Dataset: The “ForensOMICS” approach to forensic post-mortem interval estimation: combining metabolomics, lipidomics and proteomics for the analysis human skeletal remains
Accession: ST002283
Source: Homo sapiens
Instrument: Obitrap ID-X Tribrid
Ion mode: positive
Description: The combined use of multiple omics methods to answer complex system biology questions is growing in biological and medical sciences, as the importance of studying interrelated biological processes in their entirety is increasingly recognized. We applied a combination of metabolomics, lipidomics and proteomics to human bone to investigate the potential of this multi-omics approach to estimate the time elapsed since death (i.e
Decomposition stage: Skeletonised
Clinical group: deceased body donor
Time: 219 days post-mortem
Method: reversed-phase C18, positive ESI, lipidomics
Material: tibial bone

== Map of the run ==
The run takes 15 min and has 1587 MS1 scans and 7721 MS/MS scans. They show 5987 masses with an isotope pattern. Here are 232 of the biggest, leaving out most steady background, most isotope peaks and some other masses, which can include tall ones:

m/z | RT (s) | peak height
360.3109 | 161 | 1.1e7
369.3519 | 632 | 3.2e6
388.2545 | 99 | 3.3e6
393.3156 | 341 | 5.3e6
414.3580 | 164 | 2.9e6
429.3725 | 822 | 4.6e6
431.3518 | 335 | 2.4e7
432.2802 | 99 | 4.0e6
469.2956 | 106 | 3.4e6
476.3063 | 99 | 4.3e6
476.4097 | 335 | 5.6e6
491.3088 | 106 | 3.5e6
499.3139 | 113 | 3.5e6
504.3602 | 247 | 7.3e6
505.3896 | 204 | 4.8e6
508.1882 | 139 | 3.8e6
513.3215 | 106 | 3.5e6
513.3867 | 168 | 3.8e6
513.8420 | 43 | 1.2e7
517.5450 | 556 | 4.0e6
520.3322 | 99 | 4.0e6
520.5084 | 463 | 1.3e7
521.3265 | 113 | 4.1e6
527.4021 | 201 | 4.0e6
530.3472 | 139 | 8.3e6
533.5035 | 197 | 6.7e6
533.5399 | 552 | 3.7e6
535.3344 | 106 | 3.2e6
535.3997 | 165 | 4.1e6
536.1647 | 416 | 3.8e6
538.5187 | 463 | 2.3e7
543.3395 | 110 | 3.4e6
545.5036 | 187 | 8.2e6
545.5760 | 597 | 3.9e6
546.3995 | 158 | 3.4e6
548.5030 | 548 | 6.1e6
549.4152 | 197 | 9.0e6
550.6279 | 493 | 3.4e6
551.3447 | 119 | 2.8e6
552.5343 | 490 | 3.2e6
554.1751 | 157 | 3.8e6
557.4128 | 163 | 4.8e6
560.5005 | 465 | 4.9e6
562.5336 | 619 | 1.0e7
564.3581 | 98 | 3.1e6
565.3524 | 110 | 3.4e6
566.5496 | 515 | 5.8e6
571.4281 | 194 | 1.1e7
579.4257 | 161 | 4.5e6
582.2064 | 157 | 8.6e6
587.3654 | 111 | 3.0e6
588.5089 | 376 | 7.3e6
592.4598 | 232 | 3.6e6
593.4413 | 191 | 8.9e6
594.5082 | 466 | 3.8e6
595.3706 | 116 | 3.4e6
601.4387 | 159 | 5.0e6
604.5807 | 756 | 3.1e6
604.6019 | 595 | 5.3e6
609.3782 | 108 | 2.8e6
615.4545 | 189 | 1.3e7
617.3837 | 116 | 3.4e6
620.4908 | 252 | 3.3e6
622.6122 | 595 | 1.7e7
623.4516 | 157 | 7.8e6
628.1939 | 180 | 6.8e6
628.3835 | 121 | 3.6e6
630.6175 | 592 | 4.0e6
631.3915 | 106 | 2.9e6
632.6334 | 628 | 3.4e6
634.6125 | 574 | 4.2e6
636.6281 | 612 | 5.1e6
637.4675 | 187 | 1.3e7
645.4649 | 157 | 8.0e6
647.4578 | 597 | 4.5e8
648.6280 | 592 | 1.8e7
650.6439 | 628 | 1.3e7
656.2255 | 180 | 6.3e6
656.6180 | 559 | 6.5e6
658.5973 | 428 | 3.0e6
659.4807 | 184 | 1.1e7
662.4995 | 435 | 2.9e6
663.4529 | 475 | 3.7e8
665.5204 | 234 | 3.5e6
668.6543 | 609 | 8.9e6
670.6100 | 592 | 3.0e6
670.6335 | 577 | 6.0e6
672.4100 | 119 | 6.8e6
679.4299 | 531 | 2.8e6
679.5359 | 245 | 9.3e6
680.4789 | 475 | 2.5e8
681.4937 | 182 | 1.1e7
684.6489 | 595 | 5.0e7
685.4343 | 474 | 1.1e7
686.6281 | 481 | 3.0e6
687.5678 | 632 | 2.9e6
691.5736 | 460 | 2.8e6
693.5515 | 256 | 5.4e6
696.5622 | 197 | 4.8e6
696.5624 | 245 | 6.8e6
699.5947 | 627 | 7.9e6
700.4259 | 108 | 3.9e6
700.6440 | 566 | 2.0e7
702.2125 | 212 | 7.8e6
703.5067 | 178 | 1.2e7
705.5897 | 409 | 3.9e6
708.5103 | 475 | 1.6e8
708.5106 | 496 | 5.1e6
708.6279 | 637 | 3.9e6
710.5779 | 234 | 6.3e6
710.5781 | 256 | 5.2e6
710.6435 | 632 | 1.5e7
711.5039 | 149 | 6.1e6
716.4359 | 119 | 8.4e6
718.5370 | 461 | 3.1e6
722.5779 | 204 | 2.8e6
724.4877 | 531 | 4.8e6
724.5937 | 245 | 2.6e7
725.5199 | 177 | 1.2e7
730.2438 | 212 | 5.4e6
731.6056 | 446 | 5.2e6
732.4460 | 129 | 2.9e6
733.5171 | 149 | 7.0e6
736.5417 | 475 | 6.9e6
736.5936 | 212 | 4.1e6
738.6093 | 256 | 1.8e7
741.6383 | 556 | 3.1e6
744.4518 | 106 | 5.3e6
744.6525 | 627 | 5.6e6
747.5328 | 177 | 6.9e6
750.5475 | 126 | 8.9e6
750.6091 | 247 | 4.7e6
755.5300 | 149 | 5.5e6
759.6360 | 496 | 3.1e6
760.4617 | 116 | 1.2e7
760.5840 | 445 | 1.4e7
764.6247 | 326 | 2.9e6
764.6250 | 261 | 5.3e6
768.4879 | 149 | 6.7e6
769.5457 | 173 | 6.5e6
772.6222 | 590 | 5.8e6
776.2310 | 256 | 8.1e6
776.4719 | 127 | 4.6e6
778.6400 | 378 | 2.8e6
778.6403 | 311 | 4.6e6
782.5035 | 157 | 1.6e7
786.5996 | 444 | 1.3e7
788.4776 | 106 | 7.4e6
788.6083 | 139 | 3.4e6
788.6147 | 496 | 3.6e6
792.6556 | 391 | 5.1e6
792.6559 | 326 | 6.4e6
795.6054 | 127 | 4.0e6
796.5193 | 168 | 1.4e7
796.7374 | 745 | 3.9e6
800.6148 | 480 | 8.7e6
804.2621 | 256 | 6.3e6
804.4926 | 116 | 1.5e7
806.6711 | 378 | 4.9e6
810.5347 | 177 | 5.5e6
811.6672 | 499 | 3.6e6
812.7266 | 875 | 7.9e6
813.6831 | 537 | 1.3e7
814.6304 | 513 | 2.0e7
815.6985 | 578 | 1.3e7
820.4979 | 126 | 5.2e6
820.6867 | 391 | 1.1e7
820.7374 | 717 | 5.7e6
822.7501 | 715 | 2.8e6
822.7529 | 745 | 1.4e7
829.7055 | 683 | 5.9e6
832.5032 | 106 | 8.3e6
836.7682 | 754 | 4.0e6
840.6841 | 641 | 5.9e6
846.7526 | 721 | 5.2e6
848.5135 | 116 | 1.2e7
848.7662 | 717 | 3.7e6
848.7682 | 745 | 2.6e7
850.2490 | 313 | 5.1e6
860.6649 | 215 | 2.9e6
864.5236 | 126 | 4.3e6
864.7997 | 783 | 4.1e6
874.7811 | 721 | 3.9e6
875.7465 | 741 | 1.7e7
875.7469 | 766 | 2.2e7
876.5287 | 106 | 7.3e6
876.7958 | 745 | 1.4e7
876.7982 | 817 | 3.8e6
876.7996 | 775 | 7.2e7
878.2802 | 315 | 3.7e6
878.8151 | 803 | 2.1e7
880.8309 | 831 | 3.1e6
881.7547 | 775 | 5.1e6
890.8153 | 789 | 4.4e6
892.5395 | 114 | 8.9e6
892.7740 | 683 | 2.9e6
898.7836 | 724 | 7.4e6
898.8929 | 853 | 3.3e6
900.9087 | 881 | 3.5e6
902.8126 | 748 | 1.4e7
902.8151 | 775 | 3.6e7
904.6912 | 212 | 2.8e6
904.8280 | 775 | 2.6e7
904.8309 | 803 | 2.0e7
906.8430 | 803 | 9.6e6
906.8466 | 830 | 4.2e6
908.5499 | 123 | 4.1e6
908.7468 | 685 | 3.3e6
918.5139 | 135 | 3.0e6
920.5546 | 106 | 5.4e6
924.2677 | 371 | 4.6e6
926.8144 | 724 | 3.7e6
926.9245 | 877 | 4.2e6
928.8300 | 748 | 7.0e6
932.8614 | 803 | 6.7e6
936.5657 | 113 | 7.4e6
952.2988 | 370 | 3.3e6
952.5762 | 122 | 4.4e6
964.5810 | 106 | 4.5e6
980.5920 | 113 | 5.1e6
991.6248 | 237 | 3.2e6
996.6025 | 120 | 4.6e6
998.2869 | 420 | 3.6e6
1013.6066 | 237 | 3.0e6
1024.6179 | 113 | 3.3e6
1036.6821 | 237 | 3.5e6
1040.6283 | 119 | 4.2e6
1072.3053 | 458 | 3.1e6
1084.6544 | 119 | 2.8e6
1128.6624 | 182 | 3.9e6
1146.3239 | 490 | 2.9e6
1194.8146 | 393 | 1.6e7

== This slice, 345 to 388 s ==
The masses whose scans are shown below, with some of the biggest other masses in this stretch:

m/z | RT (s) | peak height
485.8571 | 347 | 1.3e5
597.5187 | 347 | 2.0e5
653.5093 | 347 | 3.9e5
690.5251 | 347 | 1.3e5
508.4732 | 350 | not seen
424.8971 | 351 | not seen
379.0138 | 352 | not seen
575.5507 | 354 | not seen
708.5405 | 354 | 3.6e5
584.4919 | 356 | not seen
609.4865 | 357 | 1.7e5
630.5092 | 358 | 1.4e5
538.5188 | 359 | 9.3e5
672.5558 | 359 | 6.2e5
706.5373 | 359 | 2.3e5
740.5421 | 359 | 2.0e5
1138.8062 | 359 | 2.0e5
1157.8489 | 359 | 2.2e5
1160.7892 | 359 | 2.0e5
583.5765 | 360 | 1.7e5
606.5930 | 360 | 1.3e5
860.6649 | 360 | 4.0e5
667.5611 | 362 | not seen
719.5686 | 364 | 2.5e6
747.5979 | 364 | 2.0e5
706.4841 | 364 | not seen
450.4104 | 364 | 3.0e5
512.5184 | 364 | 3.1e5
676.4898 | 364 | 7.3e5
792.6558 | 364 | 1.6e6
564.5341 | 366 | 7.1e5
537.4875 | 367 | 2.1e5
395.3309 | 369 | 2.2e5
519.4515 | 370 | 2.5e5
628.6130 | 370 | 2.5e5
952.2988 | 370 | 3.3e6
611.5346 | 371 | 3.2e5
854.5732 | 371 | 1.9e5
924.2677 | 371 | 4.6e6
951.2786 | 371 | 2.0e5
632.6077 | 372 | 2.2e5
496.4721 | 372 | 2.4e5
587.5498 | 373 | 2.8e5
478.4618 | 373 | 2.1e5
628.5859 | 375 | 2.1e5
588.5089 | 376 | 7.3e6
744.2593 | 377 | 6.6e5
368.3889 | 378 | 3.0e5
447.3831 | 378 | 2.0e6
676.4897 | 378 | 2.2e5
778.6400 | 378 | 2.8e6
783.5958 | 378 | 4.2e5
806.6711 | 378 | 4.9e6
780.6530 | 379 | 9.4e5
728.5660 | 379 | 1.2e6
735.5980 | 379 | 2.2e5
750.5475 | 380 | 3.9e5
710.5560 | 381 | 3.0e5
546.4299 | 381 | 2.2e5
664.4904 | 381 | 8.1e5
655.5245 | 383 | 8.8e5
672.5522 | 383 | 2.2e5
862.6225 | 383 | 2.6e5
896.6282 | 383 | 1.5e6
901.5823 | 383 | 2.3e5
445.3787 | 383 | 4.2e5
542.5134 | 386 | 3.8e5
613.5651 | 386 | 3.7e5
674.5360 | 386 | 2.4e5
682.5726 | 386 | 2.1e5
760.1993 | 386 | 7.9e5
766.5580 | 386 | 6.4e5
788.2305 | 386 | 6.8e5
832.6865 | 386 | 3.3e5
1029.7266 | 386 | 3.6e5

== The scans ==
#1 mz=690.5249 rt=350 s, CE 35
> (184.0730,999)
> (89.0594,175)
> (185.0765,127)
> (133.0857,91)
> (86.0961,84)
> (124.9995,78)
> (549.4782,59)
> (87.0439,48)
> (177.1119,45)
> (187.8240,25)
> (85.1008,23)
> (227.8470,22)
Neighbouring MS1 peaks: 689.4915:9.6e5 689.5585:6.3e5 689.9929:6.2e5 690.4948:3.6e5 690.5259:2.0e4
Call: Fragments with one fitting formula: 89.0594 C4H9O2+, 86.0961 C5H12N+. Possible markers: 89.0594 (polyethylene glycol unit). The spectrum may be mixed.

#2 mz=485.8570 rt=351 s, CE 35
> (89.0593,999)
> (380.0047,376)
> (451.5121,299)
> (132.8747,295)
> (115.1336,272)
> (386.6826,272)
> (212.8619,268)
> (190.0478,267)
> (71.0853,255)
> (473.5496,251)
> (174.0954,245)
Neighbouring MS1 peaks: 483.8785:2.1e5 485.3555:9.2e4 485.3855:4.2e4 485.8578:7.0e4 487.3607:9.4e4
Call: Fragments with one fitting formula: 89.0593 C4H9O2+, 71.0853 C5H11+. Possible markers: 89.0593 (polyethylene glycol unit). The spectrum may be mixed.

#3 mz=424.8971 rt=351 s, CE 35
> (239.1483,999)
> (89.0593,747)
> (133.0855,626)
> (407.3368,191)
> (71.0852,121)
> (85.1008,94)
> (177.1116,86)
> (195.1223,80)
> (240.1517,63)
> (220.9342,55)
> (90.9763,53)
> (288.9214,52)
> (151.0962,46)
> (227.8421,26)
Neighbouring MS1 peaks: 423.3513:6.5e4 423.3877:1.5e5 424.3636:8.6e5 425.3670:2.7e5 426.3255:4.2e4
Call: Fragments with one fitting formula: 89.0593 C4H9O2+, 85.1008 C6H13+, 71.0852 C5H11+. Possible markers: 89.0593 (polyethylene glycol unit).

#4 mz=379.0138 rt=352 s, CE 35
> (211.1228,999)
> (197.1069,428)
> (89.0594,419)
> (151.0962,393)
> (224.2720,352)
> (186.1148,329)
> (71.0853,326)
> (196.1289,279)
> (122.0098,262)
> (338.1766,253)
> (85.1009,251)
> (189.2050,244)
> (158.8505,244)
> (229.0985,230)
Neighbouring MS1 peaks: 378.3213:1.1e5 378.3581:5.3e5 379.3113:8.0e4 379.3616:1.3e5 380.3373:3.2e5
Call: Fragments with one fitting formula: 151.0962 C6H15O4+, 89.0594 C4H9O2+, 85.1009 C6H13+, 71.0853 C5H11+. Possible markers: 89.0594 (polyethylene glycol unit).

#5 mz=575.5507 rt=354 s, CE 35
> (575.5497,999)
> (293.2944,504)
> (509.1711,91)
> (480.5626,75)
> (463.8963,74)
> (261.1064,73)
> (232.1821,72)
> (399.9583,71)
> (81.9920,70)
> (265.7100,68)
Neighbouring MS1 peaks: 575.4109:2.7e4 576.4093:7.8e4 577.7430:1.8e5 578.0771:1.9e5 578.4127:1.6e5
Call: Tentative formulas, best first: C37H71N2O2+ 0.27.

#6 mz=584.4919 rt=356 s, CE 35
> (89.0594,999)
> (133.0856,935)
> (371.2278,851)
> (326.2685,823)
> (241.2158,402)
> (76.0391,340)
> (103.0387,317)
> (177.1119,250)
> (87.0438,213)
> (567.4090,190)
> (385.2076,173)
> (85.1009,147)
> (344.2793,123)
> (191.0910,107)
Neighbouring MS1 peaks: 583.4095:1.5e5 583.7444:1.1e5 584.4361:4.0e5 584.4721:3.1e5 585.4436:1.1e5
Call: Fragments with one fitting formula: 103.0387 C4H7O3+, 89.0594 C4H9O2+, 87.0438 C4H7O2+, 85.1009 C6H13+, 76.0391 C2H6NO2+. Possible markers: 89.0594 (polyethylene glycol unit).

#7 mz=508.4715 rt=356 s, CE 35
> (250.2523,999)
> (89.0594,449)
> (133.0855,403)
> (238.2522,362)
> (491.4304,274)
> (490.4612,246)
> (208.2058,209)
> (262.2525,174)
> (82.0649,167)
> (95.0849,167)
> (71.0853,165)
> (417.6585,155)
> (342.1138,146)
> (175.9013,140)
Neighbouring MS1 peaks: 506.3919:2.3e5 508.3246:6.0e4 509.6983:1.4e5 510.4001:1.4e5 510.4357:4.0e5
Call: Fragments: 250.2523 C17H32N+, 238.2522 C16H32N+. [M+H]+ of Cer 32:2;O2, C32H61NO3.

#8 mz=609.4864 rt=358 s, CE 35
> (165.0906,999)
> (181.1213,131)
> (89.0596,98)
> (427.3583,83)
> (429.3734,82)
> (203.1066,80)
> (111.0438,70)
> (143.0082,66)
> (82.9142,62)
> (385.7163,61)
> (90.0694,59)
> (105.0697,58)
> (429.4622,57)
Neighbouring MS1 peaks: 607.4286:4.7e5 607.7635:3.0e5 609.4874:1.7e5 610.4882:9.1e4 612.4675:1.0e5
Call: Fragments: 203.1066 C13H15O2+, 181.1213 C11H17O2+, 165.0906 C10H13O2+. The ion is C40H65O4+.

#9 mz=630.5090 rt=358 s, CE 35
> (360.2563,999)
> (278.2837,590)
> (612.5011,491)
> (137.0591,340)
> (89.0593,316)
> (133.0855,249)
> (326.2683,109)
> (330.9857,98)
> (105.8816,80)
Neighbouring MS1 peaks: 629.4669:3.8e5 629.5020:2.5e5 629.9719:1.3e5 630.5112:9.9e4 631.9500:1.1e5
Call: Fragments with one fitting formula: 89.0593 C4H9O2+. Possible markers: 89.0593 (polyethylene glycol unit). The spectrum may be mixed.

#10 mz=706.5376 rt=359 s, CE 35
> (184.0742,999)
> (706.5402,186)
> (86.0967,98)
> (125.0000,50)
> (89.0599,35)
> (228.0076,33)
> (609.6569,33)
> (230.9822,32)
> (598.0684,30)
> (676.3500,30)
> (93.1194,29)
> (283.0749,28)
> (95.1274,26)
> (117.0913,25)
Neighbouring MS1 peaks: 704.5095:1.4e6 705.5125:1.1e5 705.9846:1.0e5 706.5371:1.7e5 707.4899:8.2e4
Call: Likely the lipid PC 30:0 (C38H76NO8P, [M+H]+). A better scan would help confirm this.

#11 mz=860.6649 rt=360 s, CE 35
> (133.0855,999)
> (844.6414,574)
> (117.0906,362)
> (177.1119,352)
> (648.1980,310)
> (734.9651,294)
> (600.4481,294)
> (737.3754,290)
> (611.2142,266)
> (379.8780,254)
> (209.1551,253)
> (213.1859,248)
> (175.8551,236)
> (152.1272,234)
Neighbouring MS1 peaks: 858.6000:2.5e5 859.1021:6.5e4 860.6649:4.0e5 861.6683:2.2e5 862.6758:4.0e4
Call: Ion formula probably C44H94NO14+. A better scan would help confirm this.

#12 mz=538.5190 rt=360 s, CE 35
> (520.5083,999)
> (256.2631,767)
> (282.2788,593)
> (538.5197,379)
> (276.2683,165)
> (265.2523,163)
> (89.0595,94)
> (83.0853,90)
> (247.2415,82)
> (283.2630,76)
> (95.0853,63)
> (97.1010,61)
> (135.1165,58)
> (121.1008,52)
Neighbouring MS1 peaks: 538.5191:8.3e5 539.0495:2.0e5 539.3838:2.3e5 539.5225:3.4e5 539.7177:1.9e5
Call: Fragments: 520.5083 C34H66NO2+, 282.2788 C18H36NO+, 276.2683 C19H34N+, 265.2523 C18H33O+, 256.2631 C16H34NO+, 83.0853 C6H11+. The ion is C34H68NO3+.

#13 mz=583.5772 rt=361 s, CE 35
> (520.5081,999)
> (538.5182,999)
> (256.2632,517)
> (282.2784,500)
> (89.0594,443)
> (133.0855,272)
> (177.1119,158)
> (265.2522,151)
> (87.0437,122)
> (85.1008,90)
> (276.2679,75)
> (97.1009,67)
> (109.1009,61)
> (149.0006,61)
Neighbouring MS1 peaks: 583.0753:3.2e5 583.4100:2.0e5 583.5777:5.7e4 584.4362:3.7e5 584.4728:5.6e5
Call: Neutral losses: C2H7N to 538.5182. Fragments with one fitting formula: 109.1009 C8H13+, 97.1009 C7H13+, 89.0594 C4H9O2+, 87.0437 C4H7O2+, 85.1008 C6H13+. Possible markers: 89.0594 (polyethylene glycol unit). The spectrum may be mixed.

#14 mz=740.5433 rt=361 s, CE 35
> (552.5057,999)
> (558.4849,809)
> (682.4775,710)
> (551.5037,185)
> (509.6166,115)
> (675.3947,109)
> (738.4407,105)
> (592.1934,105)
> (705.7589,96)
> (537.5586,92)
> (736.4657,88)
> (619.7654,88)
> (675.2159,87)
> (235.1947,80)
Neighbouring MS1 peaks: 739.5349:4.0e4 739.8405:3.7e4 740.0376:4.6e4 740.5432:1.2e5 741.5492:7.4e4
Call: The ion is C38H79NO10P+. Likely class: Glycerophospholipids. A better scan would help confirm this.

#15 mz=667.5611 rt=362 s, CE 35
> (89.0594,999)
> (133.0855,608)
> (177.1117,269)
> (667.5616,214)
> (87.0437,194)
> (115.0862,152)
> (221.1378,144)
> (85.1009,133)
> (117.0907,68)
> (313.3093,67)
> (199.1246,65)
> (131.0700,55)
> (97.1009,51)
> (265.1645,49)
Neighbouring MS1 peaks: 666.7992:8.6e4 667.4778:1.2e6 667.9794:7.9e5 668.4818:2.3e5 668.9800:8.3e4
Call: Fragments with one fitting formula: 117.0907 C6H13O2+, 115.0862 C5H11N2O+, 89.0594 C4H9O2+, 87.0437 C4H7O2+, 85.1009 C6H13+. Possible markers: 89.0594 (polyethylene glycol unit).

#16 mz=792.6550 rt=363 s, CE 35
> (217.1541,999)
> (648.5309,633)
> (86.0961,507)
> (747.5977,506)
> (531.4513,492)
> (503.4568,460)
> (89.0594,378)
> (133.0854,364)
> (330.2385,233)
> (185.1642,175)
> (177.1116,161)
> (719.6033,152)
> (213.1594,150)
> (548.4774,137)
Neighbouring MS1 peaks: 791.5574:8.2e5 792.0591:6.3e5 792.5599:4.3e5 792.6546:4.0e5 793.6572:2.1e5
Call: Neutral losses: C2H7N to 747.5977. Fragments with one fitting formula: 89.0594 C4H9O2+, 86.0961 C5H12N+. Possible markers: 89.0594 (polyethylene glycol unit), 86.0961 (leucine or isoleucine immonium). The spectrum may be mixed.

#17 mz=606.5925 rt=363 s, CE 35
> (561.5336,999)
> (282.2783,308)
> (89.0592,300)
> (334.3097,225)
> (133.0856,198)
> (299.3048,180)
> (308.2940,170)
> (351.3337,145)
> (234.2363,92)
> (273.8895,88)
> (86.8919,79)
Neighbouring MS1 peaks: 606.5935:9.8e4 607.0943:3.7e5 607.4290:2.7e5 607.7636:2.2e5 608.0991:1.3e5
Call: Neutral losses: C2H7N to 561.5336. Fragments with one fitting formula: 89.0592 C4H9O2+. Possible markers: 89.0592 (polyethylene glycol unit). The spectrum may be mixed.

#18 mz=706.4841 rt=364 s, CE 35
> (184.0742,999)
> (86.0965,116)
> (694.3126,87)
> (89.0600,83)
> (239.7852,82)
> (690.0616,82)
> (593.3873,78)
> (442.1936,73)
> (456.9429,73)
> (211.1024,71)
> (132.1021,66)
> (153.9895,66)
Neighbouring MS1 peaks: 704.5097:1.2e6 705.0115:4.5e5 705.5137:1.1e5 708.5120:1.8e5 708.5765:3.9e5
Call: Fragments with one fitting formula: 132.1021 C6H14NO2+, 89.0600 C4H9O2+, 86.0965 C5H12N+.

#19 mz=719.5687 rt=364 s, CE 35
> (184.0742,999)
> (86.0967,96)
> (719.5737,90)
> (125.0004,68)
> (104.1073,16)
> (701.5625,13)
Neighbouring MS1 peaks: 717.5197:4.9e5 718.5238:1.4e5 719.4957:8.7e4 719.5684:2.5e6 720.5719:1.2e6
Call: [M+H]+ of SM 34:1;O3, C39H79N2O7P. Another ion of the same compound would help confirm this.

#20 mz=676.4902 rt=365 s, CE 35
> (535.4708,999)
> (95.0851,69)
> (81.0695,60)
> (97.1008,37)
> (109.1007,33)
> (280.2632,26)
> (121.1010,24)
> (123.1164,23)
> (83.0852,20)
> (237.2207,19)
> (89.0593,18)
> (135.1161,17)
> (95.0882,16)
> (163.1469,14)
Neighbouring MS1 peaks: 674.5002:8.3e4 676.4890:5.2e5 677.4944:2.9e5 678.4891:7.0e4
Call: Assigned product ions: 535.4708 C34H63O4+, 95.0851 C7H11+, 81.0695 C6H9+. [M+H]+ of PE 31:1, C36H70NO8P (rule-based lipid annotation).

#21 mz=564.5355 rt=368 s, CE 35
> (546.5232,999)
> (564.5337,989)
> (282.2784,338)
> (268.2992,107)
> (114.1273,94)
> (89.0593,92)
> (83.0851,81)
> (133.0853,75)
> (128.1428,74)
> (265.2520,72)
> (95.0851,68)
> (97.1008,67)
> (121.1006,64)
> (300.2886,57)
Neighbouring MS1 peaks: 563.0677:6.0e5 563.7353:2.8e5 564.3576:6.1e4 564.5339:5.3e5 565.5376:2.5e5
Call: Assigned product ions: 546.5232 C36H68NO2+, 282.2784 C18H36NO+, 268.2992 C18H38N+, 128.1428 C8H18N+, 114.1273 C7H16N+, 83.0851 C6H11+. The ion is C36H70NO3+.

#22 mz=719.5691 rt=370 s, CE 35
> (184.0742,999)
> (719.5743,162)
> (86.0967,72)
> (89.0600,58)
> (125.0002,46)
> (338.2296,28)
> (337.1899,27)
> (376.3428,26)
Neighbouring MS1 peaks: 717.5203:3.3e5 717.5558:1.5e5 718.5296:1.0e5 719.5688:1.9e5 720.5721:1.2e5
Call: Peaks explained: 125.0002 C2H6O4P+, 86.0967 C5H12N+. Ion C39H80N2O7P+, likely [M+H]+ of C39H79N2O7P; structure open.

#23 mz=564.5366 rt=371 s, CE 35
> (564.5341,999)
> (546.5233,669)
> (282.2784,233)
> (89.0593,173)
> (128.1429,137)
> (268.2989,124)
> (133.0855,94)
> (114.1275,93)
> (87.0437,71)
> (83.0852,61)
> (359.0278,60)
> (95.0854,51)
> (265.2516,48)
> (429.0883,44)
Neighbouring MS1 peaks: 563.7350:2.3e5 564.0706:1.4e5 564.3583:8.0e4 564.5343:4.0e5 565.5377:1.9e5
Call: Fragment formulas: 546.5233 C36H68NO2+, 282.2784 C18H36NO+, 268.2989 C18H38N+, 128.1429 C8H18N+, 114.1275 C7H16N+, 87.0437 C4H7O2+. The ion is C36H70NO3+.

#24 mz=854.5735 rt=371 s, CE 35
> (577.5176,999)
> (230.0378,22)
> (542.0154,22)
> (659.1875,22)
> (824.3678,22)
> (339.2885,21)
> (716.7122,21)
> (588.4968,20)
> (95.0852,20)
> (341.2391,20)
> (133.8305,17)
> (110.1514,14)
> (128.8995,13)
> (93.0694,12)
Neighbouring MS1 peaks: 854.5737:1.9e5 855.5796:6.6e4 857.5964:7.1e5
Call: phosphatidylinositol; PI 34:1; C43H81O13P; [M+NH4]+.

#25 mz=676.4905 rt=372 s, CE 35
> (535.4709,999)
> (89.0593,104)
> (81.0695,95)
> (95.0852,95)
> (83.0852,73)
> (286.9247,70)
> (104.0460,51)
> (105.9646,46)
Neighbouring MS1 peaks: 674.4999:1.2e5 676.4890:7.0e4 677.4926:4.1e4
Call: Assigned product ions: 535.4709 C34H63O4+, 95.0852 C7H11+, 83.0852 C6H11+, 81.0695 C6H9+. Level 3: PE 31:1 | C36H70NO8P | [M+H]+.

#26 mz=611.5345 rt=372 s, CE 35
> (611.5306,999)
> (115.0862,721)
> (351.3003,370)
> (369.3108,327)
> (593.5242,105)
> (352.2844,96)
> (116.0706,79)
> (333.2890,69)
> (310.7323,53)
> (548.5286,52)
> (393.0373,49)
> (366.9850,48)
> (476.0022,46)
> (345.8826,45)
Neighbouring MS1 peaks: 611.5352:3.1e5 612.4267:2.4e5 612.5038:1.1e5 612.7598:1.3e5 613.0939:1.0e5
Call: Assigned product ions: 593.5242 C36H69N2O4+, 369.3108 C21H41N2O3+, 351.3003 C21H39N2O2+, 115.0862 C5H11N2O+. Ion C36H71N2O5+, likely [M+H]+ of C36H70N2O5; structure open. Likely class: Carboxylic acids and derivatives.
Candidates for C36H70N2O5 [M+H]+, with the chance of each: 8% CCCCCCCCCCCCCC(CC(=O)NC(CCCN)C(=O)O)OC(=O)CCCCCCCCCCCC(C)C (in silico); 3% CCCCCCCCCCCCCCC(=O)OC(CCCCCCCCCCCCC)CC(=O)NC(CCCN)C(=O)O (in silico); 3% CC(C)CCCCCCCCCCCC(=O)OC(CCCCCCCCCCC(C)C)CC(=O)NC(CCCN)C(=O)O (in silico); 86% something else

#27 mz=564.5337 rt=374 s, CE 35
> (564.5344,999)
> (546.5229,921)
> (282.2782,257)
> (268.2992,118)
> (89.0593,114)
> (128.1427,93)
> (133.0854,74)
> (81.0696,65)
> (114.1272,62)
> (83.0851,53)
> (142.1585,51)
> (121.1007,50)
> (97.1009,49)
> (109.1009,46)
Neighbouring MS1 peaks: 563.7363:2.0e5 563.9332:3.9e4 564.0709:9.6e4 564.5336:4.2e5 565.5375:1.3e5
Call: Assigned ions: 546.5229 C36H68NO2+, 282.2782 C18H36NO+. The ion is C36H70NO3+.

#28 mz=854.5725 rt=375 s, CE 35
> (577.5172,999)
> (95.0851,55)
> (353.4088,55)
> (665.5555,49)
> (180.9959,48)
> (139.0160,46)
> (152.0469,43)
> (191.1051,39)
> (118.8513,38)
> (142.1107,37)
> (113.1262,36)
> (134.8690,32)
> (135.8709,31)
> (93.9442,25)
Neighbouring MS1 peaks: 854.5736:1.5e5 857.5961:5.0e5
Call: Assigned ions: 665.5555 C37H77O9+, 577.5172 C37H69O4+, 139.0160 C3H8O4P+, 95.0851 C7H11+. Fragments are those of a phosphatidylinositol. Mass fits PI 34:1, C43H81O13P, as [M+NH4]+.

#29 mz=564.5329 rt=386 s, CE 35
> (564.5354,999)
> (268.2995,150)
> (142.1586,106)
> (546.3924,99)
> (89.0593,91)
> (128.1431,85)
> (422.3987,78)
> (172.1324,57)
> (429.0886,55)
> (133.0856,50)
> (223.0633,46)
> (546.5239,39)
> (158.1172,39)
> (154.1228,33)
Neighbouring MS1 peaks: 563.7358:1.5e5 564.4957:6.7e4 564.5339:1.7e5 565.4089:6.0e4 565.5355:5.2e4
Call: Ion formula probably C36H70NO3+. A better scan would help confirm this.

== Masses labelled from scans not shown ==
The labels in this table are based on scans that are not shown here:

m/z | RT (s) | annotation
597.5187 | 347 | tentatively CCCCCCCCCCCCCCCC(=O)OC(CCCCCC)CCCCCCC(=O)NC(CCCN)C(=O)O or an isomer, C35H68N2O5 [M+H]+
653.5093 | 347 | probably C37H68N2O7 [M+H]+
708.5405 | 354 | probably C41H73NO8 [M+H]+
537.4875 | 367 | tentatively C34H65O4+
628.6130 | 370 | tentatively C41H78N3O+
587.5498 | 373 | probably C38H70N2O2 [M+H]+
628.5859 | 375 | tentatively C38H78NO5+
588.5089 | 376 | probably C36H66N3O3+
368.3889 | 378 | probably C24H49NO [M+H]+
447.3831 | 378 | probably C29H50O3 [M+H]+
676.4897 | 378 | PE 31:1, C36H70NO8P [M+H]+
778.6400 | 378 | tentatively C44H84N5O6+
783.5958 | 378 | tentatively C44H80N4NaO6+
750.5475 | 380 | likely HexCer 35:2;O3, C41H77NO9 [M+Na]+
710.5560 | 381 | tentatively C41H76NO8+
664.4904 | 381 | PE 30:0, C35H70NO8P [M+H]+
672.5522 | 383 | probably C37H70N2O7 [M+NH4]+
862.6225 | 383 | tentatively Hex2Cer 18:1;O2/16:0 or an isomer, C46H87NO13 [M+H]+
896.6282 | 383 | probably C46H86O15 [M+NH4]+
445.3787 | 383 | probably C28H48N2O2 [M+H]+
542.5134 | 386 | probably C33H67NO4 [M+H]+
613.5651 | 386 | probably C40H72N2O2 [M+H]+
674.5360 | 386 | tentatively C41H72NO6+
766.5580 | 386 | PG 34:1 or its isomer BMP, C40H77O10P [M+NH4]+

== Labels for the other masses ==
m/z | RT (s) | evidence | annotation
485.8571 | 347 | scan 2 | unlabelled
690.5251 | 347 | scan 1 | unlabelled
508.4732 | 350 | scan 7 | Cer 32:2;O2, C32H61NO3 [M+H]+ (not in the survey scan, so doubtful)
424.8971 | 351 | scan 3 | unlabelled
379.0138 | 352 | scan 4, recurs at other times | unlabelled (perhaps background, or a peak's tail)
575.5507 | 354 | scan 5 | unlabelled
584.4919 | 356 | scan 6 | unlabelled
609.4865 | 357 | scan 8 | C40H65O4+
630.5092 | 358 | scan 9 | unlabelled
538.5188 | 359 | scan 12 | C34H68NO3+
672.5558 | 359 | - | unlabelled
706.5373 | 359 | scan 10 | likely PC 30:0, C38H76NO8P [M+H]+
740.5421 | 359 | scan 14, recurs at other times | probably C38H79NO10P+ (perhaps background, or a peak's tail)
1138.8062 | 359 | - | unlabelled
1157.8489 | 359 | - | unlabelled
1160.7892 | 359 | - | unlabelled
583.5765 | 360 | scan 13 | unlabelled
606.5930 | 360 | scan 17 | unlabelled
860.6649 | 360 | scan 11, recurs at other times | tentatively C44H94NO14+ (perhaps background, or a peak's tail)
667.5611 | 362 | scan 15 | unlabelled
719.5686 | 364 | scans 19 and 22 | likely SM 34:1;O3, C39H79N2O7P [M+H]+
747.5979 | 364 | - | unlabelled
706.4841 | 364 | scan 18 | unlabelled
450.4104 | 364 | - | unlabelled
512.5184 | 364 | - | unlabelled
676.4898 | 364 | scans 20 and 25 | PE 31:1, C36H70NO8P [M+H]+
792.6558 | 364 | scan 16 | unlabelled
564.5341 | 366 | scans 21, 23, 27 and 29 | C36H70NO3+
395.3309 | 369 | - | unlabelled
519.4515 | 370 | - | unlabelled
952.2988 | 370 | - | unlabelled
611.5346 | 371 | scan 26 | probably C36H70N2O5 [M+H]+
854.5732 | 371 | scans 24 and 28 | PI 34:1, C43H81O13P [M+NH4]+
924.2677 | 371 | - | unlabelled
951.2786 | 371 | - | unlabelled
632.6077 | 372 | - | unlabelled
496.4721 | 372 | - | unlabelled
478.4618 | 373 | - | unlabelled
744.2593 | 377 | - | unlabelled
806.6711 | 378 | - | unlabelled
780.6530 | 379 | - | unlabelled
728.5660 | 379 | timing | probably [M+H]+ of the molecule that gives 750.5475 (likely HexCer 35:2;O3)
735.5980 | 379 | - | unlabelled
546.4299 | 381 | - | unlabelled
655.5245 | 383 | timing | probably [M+H]+ of the molecule that gives 672.5522 (C37H70N2O7)
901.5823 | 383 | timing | probably [M+Na]+ of the molecule that gives 896.6282 (C46H86O15)
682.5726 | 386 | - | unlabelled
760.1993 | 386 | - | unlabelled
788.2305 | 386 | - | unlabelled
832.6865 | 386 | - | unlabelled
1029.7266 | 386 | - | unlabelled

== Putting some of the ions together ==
- At 380 s, 2 masses probably come from one molecule, likely HexCer 35:2;O3 (C41H77NO9): 750.5475 [M+Na]+ and 728.5660 [M+H]+.
- At 383 s, 2 masses probably come from one molecule, C46H86O15: 896.6282 [M+NH4]+ and 901.5823 [M+Na]+.
- At 383 s, 2 masses probably come from one molecule, C37H70N2O7: 672.5522 [M+NH4]+ and 655.5245 [M+H]+.